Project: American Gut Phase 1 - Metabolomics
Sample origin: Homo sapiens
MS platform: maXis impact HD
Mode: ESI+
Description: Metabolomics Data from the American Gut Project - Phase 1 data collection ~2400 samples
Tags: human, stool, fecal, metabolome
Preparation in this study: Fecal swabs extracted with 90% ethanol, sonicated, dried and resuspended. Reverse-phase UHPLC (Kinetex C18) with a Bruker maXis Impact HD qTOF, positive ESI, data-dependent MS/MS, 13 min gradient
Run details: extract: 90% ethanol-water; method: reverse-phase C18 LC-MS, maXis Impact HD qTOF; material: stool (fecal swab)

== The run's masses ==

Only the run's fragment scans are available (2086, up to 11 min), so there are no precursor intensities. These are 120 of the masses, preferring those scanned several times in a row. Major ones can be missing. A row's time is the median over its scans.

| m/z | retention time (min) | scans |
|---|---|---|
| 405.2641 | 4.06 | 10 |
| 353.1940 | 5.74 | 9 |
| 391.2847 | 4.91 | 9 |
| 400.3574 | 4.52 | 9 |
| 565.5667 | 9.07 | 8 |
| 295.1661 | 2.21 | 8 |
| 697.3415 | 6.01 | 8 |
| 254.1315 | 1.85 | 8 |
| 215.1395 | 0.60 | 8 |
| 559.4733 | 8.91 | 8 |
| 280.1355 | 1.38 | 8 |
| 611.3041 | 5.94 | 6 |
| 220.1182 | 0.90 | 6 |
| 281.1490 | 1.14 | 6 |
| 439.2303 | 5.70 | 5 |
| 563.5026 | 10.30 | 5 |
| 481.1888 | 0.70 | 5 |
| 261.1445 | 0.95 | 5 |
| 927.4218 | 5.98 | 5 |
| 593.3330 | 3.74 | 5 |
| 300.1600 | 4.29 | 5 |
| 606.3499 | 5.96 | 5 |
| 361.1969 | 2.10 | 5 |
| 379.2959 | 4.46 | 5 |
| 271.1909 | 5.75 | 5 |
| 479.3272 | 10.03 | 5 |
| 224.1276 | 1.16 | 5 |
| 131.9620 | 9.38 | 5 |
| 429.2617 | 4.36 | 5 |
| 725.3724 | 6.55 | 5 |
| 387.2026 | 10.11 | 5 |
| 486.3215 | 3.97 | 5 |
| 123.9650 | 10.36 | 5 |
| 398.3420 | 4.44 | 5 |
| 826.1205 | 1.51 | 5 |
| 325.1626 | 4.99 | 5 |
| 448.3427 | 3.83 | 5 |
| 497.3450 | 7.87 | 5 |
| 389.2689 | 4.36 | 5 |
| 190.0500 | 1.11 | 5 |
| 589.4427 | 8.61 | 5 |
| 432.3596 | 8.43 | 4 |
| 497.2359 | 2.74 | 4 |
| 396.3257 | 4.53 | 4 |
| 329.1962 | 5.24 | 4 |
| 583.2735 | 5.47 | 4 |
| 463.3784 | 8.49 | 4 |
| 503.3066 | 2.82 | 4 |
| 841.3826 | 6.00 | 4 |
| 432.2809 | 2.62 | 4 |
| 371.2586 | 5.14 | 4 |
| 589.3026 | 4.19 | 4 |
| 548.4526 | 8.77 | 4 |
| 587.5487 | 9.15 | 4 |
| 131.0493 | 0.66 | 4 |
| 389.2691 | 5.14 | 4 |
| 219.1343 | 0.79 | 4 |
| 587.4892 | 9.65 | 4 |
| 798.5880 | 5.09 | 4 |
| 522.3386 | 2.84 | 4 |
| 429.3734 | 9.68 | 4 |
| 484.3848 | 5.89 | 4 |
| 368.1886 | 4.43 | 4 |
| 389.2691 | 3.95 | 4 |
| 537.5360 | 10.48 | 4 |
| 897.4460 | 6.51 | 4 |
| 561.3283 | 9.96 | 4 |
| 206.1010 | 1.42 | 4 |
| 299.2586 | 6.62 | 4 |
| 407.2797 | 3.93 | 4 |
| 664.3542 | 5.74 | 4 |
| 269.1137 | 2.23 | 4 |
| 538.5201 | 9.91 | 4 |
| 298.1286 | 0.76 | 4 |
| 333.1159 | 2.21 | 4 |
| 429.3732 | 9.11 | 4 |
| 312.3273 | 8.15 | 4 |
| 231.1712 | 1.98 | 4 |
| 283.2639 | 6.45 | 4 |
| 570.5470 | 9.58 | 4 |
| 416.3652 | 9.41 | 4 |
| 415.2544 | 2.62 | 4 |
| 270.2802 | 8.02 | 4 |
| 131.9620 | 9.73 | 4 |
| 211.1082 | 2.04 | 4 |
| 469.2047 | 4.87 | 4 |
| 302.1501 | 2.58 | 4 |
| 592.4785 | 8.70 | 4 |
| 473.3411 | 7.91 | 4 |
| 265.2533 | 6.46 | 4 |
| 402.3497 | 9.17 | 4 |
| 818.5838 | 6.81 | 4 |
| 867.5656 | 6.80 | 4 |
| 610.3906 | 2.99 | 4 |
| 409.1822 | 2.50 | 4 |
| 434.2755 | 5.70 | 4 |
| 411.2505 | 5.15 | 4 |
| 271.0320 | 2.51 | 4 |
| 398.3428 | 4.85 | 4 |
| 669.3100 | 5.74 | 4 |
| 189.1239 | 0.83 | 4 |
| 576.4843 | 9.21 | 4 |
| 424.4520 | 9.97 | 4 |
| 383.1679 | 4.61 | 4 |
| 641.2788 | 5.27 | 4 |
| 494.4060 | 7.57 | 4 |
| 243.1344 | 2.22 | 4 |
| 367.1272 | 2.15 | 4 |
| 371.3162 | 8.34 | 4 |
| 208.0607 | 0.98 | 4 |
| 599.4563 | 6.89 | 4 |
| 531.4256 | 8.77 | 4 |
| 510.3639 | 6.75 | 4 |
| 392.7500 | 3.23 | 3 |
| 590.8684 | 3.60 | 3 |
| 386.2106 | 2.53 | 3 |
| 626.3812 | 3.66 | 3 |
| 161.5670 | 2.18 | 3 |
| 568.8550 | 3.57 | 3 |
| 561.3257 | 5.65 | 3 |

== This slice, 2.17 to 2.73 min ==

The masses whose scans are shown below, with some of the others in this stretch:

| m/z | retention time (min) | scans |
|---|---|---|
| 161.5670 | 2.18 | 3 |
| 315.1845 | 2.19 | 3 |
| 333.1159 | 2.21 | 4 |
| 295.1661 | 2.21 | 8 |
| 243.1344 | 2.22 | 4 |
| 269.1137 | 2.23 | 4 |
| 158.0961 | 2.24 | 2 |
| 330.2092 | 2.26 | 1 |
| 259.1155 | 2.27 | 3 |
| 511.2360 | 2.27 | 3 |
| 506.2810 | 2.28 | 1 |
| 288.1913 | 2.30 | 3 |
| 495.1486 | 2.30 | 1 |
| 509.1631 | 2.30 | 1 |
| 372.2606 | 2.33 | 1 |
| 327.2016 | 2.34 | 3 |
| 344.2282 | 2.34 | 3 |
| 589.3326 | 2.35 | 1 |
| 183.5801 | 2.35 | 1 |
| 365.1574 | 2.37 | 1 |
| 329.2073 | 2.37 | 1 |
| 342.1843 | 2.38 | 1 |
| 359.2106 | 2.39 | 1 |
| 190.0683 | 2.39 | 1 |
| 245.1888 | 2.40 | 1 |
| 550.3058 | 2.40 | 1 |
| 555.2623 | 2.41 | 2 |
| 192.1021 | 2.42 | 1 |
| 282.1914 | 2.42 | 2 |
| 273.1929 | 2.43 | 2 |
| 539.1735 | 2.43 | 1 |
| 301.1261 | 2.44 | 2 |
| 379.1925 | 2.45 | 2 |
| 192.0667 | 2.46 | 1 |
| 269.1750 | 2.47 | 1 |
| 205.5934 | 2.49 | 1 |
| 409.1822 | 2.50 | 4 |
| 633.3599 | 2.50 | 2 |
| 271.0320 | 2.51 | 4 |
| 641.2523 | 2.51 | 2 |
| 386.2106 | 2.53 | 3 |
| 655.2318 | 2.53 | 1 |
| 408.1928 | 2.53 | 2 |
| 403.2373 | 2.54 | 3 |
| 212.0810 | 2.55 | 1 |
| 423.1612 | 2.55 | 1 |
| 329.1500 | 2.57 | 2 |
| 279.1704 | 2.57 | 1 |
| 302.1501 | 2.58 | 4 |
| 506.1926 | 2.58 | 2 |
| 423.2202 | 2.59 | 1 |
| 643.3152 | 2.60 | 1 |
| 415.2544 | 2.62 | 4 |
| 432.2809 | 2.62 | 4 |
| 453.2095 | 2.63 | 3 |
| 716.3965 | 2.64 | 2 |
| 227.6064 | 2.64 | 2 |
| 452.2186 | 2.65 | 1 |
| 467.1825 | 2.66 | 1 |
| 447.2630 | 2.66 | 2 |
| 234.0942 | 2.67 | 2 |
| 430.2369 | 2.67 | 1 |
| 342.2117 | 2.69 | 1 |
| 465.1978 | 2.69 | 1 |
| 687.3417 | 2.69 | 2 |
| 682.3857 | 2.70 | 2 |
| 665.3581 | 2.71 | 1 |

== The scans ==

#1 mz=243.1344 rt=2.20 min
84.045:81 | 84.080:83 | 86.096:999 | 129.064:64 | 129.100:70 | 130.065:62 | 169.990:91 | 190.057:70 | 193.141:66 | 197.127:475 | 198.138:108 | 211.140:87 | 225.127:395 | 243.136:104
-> Likely formula C11H18N2O4 ([M+H]+, ion C11H19N2O4+). Likely class: Carboxylic acids and derivatives.
Assigned peaks:
243.136: C11H19N2O4+ (precursor)
130.065: C9H8N+
86.096: C5H12N+
84.080: C5H10N+
84.045: C4H6NO+
Structure candidates for C11H18N2O4 [M+H]+, most likely first:
Pyroglutamylleucine, CC(C)CC(NC(=O)C1CCC(=O)N1)C(=O)O, p=0.10
PyroglutamylIsoleucine, CCC(C)C(NC(=O)C1CCC(=O)N1)C(=O)O, p=0.04
something else, p=0.86

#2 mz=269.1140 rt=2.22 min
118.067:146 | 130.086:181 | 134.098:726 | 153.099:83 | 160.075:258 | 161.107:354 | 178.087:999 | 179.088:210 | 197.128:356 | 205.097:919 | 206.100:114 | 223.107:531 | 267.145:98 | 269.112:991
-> Losses from the precursor: CH2O2 + H2O to 205.097. Low-mass fragments fit 161.107 C10H13N2+.

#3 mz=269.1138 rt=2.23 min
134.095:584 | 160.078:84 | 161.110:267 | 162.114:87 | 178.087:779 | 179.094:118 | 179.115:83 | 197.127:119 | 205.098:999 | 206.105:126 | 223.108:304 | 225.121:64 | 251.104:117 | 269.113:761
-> Likely formula C12H16N2O5 ([M+H]+, ion C12H17N2O5+). A better scan would help confirm this.
Assigned peaks:
269.113: C12H17N2O5+ (precursor)
251.104: C12H15N2O4+
223.108: C11H15N2O3+
206.105: C11H14N2O2+•
205.098: C11H13N2O2+
179.094: C10H13NO2+•
178.087: C10H12NO2+

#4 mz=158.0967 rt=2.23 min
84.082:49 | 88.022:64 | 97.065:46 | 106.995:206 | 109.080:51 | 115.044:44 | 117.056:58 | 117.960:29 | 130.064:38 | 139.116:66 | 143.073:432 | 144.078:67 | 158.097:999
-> Likely formula C11H11N ([M+H]+, ion C11H12N+).

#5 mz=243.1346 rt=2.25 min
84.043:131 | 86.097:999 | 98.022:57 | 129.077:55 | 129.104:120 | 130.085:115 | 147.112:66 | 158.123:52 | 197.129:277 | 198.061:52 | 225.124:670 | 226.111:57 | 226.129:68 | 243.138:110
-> Likely formula C11H18N2O4 ([M+H]+, ion C11H19N2O4+). Likely class: Carboxylic acids and derivatives.
Assigned peaks:
225.124: C11H17N2O3+
197.129: C10H17N2O2+
86.097: C5H12N+
Structure candidates for C11H18N2O4 [M+H]+, most likely first:
Pyroglutamylleucine, CC(C)CC(NC(=O)C1CCC(=O)N1)C(=O)O, p=0.11
PyroglutamylIsoleucine, CCC(C)C(NC(=O)C1CCC(=O)N1)C(=O)O, p=0.04
something else, p=0.85

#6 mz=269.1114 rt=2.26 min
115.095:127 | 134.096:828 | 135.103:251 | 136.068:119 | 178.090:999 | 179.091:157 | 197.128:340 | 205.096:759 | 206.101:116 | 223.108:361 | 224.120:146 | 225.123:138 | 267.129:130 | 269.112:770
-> Likely formula C10H18N2O5 ([M+Na]+, ion C10H18N2NaO5+). This ion alone may not settle the call.
Assigned peaks:
269.112: C10H18N2NaO5+ (precursor)
225.123: C9H18N2NaO3+
205.096: C9H14N2NaO2+
134.096: C9H12N+

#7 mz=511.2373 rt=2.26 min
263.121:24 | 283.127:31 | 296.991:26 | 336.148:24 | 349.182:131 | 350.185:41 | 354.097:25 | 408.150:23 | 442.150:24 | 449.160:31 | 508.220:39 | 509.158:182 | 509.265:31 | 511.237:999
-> Best ion formula, uncertain: C20H40NaO13+. This ion alone may not settle the call.

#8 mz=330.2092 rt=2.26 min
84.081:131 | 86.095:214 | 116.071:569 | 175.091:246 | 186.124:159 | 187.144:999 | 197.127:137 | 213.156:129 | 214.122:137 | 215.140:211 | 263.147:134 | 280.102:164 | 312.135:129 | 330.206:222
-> Low-mass fragments fit 116.071 C5H10NO2+, 84.081 C5H10N+.

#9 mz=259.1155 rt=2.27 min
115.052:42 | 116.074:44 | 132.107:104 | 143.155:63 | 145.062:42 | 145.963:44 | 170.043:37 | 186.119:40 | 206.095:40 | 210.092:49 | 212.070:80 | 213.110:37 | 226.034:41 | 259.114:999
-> Losses from the precursor: CH2O2 to 213.110.

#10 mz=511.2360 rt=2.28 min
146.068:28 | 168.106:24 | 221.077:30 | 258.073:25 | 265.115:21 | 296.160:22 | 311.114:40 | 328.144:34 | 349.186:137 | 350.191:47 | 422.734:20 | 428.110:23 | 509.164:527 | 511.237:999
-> Best ion formula, uncertain: C20H40NaO13+. This ion alone may not settle the call.

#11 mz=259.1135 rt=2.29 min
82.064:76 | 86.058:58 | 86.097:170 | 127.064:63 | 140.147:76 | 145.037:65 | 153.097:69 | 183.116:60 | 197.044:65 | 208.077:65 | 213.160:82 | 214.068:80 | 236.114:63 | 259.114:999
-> Unassigned.

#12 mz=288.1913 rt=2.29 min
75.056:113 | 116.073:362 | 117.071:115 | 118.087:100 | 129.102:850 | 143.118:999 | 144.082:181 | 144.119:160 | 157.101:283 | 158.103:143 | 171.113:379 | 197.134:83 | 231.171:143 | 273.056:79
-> Likely formula C13H25N3O4 ([M+H]+, ion C13H26N3O4+).
Assigned peaks:
231.171: C11H23N2O3+
171.113: C8H15N2O2+
144.082: C10H10N+
143.118: C7H15N2O+
129.102: C6H13N2O+
118.087: C5H12NO2+
75.056: C2H7N2O+
Structure candidates for C13H25N3O4 [M+H]+, most likely first:
Gly-Ile-Val, CCC(C)C(NC(=O)CN)C(=O)NC(C(=O)O)C(C)C, p=0.21
Gly-Leu-Val, CC(C)CC(NC(=O)CN)C(=O)NC(C(=O)O)C(C)C, p=0.14
Gly-Val-Ile, CCC(C)C(NC(=O)C(NC(=O)CN)C(C)C)C(=O)O, p=0.04
Gly-Val-Leu, CC(C)CC(NC(=O)C(NC(=O)CN)C(C)C)C(=O)O, p=0.03
something else, p=0.58

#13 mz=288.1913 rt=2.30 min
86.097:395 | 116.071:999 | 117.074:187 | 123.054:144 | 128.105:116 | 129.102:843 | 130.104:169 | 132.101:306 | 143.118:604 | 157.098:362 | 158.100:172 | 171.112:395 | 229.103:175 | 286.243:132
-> Best ion formula, uncertain: C13H26N3O4+. A better scan would help confirm this.
Assigned peaks:
157.098: C7H13N2O2+
143.118: C7H15N2O+
129.102: C6H13N2O+
116.071: C5H10NO2+
86.097: C5H12N+
Structure candidates for C13H25N3O4 [M+H]+, most likely first:
Leu-Gly-Val, CC(C)CC(N)C(=O)NCC(=O)NC(C(=O)O)C(C)C, p=0.11
Gly-Ile-Val, CCC(C)C(NC(=O)CN)C(=O)NC(C(=O)O)C(C)C, p=0.09
Gly-Leu-Val, CC(C)CC(NC(=O)CN)C(=O)NC(C(=O)O)C(C)C, p=0.08
Gly-Val-Leu, CC(C)CC(NC(=O)C(NC(=O)CN)C(C)C)C(=O)O, p=0.03
something else, p=0.69

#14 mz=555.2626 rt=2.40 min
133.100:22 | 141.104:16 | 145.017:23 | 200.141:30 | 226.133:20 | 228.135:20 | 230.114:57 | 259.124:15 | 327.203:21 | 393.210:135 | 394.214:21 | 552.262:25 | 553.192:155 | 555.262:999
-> Likely formula C22H44O14 ([M+Na]+, ion C22H44NaO14+). Likely class: Organooxygen compounds. This ion alone may not settle the call.
Assigned peaks:
555.262: C22H44NaO14+ (precursor)
393.210: C16H34NaO9+
327.203: C14H31O8+

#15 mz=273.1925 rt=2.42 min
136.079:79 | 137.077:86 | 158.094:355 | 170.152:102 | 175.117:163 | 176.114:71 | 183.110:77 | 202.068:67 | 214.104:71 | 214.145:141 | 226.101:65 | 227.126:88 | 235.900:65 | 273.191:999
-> Likely formula C12H24N4O3 ([M+H]+, ion C12H25N4O3+).

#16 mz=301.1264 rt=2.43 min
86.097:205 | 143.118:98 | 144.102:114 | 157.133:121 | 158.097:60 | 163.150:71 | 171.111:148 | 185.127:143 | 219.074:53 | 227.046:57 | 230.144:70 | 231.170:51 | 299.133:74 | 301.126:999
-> Low-mass fragments fit 86.097 C5H12N+. Possible markers: 86.097 (leucine or isoleucine immonium).

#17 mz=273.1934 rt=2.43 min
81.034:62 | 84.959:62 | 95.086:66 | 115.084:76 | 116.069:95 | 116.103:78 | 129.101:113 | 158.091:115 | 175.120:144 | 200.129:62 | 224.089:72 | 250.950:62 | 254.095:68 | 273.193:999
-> Composition C12H25N4O3+; not identified further. A better scan would help confirm this.

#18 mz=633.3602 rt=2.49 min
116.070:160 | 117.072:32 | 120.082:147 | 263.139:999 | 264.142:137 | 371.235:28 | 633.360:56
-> Low-mass fragments fit 120.082 C8H10N+, 116.070 C5H10NO2+.

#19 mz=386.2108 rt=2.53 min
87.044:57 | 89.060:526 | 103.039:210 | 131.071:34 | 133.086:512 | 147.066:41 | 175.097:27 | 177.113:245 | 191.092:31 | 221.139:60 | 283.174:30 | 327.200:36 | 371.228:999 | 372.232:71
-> Reads as magnesium adduct ion (MgC13H34N2O9+).

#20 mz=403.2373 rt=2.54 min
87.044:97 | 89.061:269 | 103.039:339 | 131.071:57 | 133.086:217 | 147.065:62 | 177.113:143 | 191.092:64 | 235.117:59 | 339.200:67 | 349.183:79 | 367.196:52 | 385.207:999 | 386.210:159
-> Reads as magnesium adduct ion (MgC14H36N4O6Na+).

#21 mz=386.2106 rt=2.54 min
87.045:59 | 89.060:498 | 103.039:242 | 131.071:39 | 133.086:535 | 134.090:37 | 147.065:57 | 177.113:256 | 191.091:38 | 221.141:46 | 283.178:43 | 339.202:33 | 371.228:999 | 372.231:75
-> Reads as magnesium adduct ion (MgC13H34N2O9+).

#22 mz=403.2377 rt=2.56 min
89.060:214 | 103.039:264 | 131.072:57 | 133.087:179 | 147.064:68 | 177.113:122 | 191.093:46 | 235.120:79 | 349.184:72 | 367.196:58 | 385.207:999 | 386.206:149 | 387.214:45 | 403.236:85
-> Reads as magnesium adduct ion (MgC14H36N4O6Na+).

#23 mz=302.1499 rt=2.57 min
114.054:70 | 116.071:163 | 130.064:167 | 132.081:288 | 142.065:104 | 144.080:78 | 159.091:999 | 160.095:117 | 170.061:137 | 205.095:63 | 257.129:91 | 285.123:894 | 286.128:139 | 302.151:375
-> Composition C16H20N3O3+; not identified further. A better scan would help confirm this.
Assigned peaks:
302.151: C16H20N3O3+ (precursor)
285.123: C16H17N2O3+
257.129: C15H17N2O2+
170.061: C11H8NO+
144.080: C10H10N+
142.065: C10H8N+
132.081: C9H10N+
116.071: C5H10NO2+

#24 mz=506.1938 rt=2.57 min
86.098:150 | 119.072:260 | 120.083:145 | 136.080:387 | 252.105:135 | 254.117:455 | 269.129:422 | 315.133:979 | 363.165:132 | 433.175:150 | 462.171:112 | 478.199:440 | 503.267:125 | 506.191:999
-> Likely formula C27H27N3O7 ([M+H]+, ion C27H28N3O7+). Likely class: Carboxylic acids and derivatives. A better scan would help confirm this.
Assigned peaks:
506.191: C27H28N3O7+ (precursor)
478.199: C26H28N3O6+
433.175: C25H25N2O5+
363.165: C26H21NO+•
315.133: C14H21NO7+•
269.129: C16H17N2O2+
254.117: C16H16NO2+
Structure candidates for C27H27N3O7 [M+H]+, most likely first:
NC1Cc2ccc(O)c(c2)Oc2ccc(cc2)CC(C(=O)O)NC(=O)C(Cc2ccc(O)cc2)NC1=O (in silico), p=0.12
something else, p=0.88

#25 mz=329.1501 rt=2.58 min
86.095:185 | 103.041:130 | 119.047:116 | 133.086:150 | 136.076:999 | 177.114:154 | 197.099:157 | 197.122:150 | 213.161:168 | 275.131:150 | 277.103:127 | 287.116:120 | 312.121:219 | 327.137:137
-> Likely formula C18H20N2O4 ([M+H]+, ion C18H21N2O4+).

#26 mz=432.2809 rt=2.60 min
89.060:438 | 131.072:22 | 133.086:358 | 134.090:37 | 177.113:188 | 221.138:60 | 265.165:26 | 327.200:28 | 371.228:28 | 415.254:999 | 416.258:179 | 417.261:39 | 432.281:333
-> Likely Nonaethylene glycol, OCCOCCOCCOCCOCCOCCOCCOCCOCCO (C18H38O10, [M+NH4]+). Likely class: Organooxygen compounds.
Assigned peaks:
432.281: C18H42NO10+ (precursor)
415.254: C18H39O10+
221.138: C10H21O5+ from *CCOCCOCCOCCOCCO
177.113: C8H17O4+ from *CCOCCOCCOCCO
133.086: C6H13O3+ from *CCOCCOCCO
89.060: C4H9O2+ from *CCOCCO
Structure candidates for C18H38O10 [M+NH4]+, most likely first:
Nonaethylene glycol, OCCOCCOCCOCCOCCOCCOCCOCCOCCO, p=0.87
something else, p=0.13

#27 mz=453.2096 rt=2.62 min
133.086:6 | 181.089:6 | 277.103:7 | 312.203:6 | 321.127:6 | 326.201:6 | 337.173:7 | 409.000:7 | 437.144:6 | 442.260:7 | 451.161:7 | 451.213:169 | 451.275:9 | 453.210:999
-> Elutes with scan 26, and the two masses fit one molecule, C18H38O10, as [M+NH4]+ there and [M+K]+ here. The ion is then C18H38KO10+.

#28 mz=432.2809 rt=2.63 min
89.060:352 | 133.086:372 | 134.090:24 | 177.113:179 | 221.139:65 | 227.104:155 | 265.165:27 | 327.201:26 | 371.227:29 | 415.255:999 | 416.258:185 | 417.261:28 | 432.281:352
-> Likely Nonaethylene glycol, OCCOCCOCCOCCOCCOCCOCCOCCOCCO (C18H38O10, [M+NH4]+). Likely class: Organooxygen compounds.
Assigned peaks:
432.281: C18H42NO10+ (precursor)
415.255: C18H39O10+
221.139: C10H21O5+ from *CCOCCOCCOCCOCCO
177.113: C8H17O4+ from *CCOCCOCCOCCO
133.086: C6H13O3+ from *CCOCCOCCO
89.060: C4H9O2+ from *CCOCCO
Structure candidates for C18H38O10 [M+NH4]+, most likely first:
Nonaethylene glycol, OCCOCCOCCOCCOCCOCCOCCOCCOCCO, p=0.87
something else, p=0.13

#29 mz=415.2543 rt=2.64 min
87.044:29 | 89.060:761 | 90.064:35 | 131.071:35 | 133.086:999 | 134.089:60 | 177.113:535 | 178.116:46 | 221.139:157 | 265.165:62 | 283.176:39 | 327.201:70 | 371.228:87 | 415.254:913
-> Comes out with scan 26, and together they fit one molecule, C18H38O10, as [M+NH4]+ there and [M+H]+ here. [M+H]+, C18H38O10, OCCOCCOCCOCCOCCOCCOCCOCCOCCO, Nonaethylene glycol [level 2] Stereochemistry is not determined. Belongs to Organooxygen compounds.
Assigned peaks:
415.254: C18H39O10+ (precursor)
371.228: C16H35O9+
327.201: C14H31O8+ from *OCCOCCOCCOCCOCCOCCOCCO
283.176: C12H27O7+ from *OCCOCCOCCOCCOCCOCCO
265.165: C12H25O6+ from *CCOCCOCCOCCOCCOCCO
221.139: C10H21O5+ from *CCOCCOCCOCCOCCO
177.113: C8H17O4+ from *CCOCCOCCOCCO
133.086: C6H13O3+ from *CCOCCOCCO
131.071: C6H11O3+
89.060: C4H9O2+ from *CCOCCO
87.044: C4H7O2+

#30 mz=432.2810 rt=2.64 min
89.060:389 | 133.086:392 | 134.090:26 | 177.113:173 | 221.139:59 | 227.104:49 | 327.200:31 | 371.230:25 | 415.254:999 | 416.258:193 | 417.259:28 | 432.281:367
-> Likely Nonaethylene glycol, OCCOCCOCCOCCOCCOCCOCCOCCOCCO (C18H38O10, [M+NH4]+). Likely class: Organooxygen compounds.
Assigned peaks:
432.281: C18H42NO10+ (precursor)
415.254: C18H39O10+
221.139: C10H21O5+ from *CCOCCOCCOCCOCCO
177.113: C8H17O4+ from *CCOCCOCCOCCO
133.086: C6H13O3+ from *CCOCCOCCO
89.060: C4H9O2+ from *CCOCCO
Structure candidates for C18H38O10 [M+NH4]+, most likely first:
Nonaethylene glycol, OCCOCCOCCOCCOCCOCCOCCOCCOCCO, p=0.87
something else, p=0.13

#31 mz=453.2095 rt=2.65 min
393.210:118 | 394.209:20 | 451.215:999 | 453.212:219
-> Comes out with scan 26, and together they fit one molecule, C18H38O10, as [M+NH4]+ there and [M+K]+ here. So this ion is probably C18H38KO10+.

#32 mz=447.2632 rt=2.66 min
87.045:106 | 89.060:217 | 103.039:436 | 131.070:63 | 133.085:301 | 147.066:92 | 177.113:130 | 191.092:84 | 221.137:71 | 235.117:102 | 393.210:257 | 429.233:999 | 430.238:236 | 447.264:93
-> Low-mass fragments fit 103.039 C4H7O3+, 89.060 C4H9O2+, 87.045 C4H7O2+. Possible markers: 89.060 (polyethylene glycol unit).

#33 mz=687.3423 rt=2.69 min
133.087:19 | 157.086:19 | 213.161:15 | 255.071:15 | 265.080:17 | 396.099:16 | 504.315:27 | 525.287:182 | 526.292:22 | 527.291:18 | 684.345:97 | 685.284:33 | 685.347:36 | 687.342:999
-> Best ion formula, uncertain: C28H56NaO17+. A better scan would help confirm this.

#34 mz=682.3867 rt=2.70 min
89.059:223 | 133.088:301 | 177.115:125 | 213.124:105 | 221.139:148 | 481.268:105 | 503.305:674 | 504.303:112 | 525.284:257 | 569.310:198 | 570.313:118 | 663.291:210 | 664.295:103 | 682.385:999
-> Composition C28H60NO17+; not identified further. A better scan would help confirm this.

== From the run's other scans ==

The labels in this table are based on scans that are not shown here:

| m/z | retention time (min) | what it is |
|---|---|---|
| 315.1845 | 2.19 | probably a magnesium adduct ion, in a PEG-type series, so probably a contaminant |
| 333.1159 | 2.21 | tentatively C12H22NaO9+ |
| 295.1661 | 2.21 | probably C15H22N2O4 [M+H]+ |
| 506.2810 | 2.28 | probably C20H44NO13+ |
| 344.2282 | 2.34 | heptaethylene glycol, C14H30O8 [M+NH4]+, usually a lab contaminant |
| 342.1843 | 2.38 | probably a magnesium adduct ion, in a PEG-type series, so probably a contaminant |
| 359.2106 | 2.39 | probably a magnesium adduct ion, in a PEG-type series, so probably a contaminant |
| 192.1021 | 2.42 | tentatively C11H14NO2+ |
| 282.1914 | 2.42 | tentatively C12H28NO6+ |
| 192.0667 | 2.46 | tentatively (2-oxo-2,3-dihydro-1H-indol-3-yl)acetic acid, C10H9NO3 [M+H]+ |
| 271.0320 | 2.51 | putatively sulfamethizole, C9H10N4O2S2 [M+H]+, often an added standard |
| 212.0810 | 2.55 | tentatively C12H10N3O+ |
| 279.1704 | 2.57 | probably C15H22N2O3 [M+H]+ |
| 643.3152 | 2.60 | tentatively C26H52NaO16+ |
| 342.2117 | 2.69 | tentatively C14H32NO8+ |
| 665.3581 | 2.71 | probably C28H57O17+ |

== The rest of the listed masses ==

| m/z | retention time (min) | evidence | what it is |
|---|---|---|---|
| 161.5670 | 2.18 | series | likely an ethoxylated polymer, one of a series 44.026 Da apart in neutral mass |
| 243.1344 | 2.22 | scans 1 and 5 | probably C11H18N2O4 [M+H]+ |
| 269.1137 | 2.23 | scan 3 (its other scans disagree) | probably C12H16N2O5 [M+H]+ |
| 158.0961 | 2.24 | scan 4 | probably C11H11N [M+H]+ |
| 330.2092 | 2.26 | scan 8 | no label |
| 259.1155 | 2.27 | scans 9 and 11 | no label |
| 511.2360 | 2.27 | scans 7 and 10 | tentatively C20H40NaO13+ |
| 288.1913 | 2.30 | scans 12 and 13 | probably C13H25N3O4 [M+H]+ |
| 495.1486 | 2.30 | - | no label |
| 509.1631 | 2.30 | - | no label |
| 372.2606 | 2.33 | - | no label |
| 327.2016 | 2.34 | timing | probably [M+H]+ of the molecule that gives 344.2282 (heptaethylene glycol), usually a lab contaminant |
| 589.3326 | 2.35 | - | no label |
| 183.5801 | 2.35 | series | likely an ethoxylated polymer, one of a series 44.026 Da apart in neutral mass |
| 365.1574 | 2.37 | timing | probably [M+K]+ of the molecule that gives 344.2282 (heptaethylene glycol), usually a lab contaminant |
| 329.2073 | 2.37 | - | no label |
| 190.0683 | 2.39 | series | likely an ethoxylated polymer, one of a series 44.026 Da apart in neutral mass |
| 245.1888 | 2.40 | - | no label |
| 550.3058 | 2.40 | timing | probably [M+NH4]+ of the molecule that gives 555.2623 (C22H44O14) |
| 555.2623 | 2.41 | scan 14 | probably C22H44O14 [M+Na]+ |
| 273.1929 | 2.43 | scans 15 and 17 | probably C12H24N4O3 [M+H]+ |
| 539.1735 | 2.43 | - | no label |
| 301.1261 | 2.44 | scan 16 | no label |
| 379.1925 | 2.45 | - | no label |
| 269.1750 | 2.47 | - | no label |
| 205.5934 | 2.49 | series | likely an ethoxylated polymer, one of a series 44.026 Da apart in neutral mass |
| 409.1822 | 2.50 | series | likely an ethoxylated polymer, one of a series 44.026 Da apart in neutral mass |
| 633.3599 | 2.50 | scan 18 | no label |
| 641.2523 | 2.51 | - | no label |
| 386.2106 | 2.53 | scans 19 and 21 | probably a magnesium adduct ion, in a PEG-type series, so probably a contaminant |
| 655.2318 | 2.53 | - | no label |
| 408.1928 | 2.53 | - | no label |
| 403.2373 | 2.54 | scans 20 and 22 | probably a magnesium adduct ion, in a PEG-type series, so probably a contaminant |
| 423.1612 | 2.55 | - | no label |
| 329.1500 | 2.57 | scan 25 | probably C18H20N2O4 [M+H]+ |
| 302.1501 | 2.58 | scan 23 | probably C16H20N3O3+ |
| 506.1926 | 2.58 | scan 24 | probably C27H27N3O7 [M+H]+ |
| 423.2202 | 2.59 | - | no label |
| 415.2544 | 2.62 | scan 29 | putatively Nonaethylene glycol, C18H38O10 [M+H]+, usually a lab contaminant |
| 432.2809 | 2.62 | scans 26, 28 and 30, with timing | probably [M+NH4]+ of the molecule that gives 415.2544 (putatively Nonaethylene glycol), usually a lab contaminant |
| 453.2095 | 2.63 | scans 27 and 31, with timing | probably [M+K]+ of the molecule that gives 415.2544 (putatively Nonaethylene glycol), usually a lab contaminant |
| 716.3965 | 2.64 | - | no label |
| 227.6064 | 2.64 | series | likely an ethoxylated polymer, one of a series 44.026 Da apart in neutral mass |
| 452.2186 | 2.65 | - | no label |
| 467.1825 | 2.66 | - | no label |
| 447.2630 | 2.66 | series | likely an ethoxylated polymer, one of a series 44.026 Da apart in neutral mass |
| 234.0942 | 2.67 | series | likely an ethoxylated polymer, one of a series 44.026 Da apart in neutral mass |
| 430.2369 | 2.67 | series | likely an ethoxylated polymer, one of a series 44.026 Da apart in neutral mass |
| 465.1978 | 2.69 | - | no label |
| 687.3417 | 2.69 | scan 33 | tentatively C28H56NaO17+ |
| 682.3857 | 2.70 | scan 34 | probably C28H60NO17+ |

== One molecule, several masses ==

- At 2.34 min, 3 masses probably come from one molecule, heptaethylene glycol (C14H30O8), usually a lab contaminant: 344.2282 [M+NH4]+, 327.2016 [M+H]+ and 365.1574 [M+K]+.
- At 2.41 min, 2 masses probably come from one molecule, C22H44O14: 555.2623 [M+Na]+ and 550.3058 [M+NH4]+.
- At 2.62 min, 3 masses probably come from one molecule, putatively Nonaethylene glycol (C18H38O10), usually a lab contaminant: 415.2544 [M+H]+, 432.2809 [M+NH4]+ and 453.2095 [M+K]+.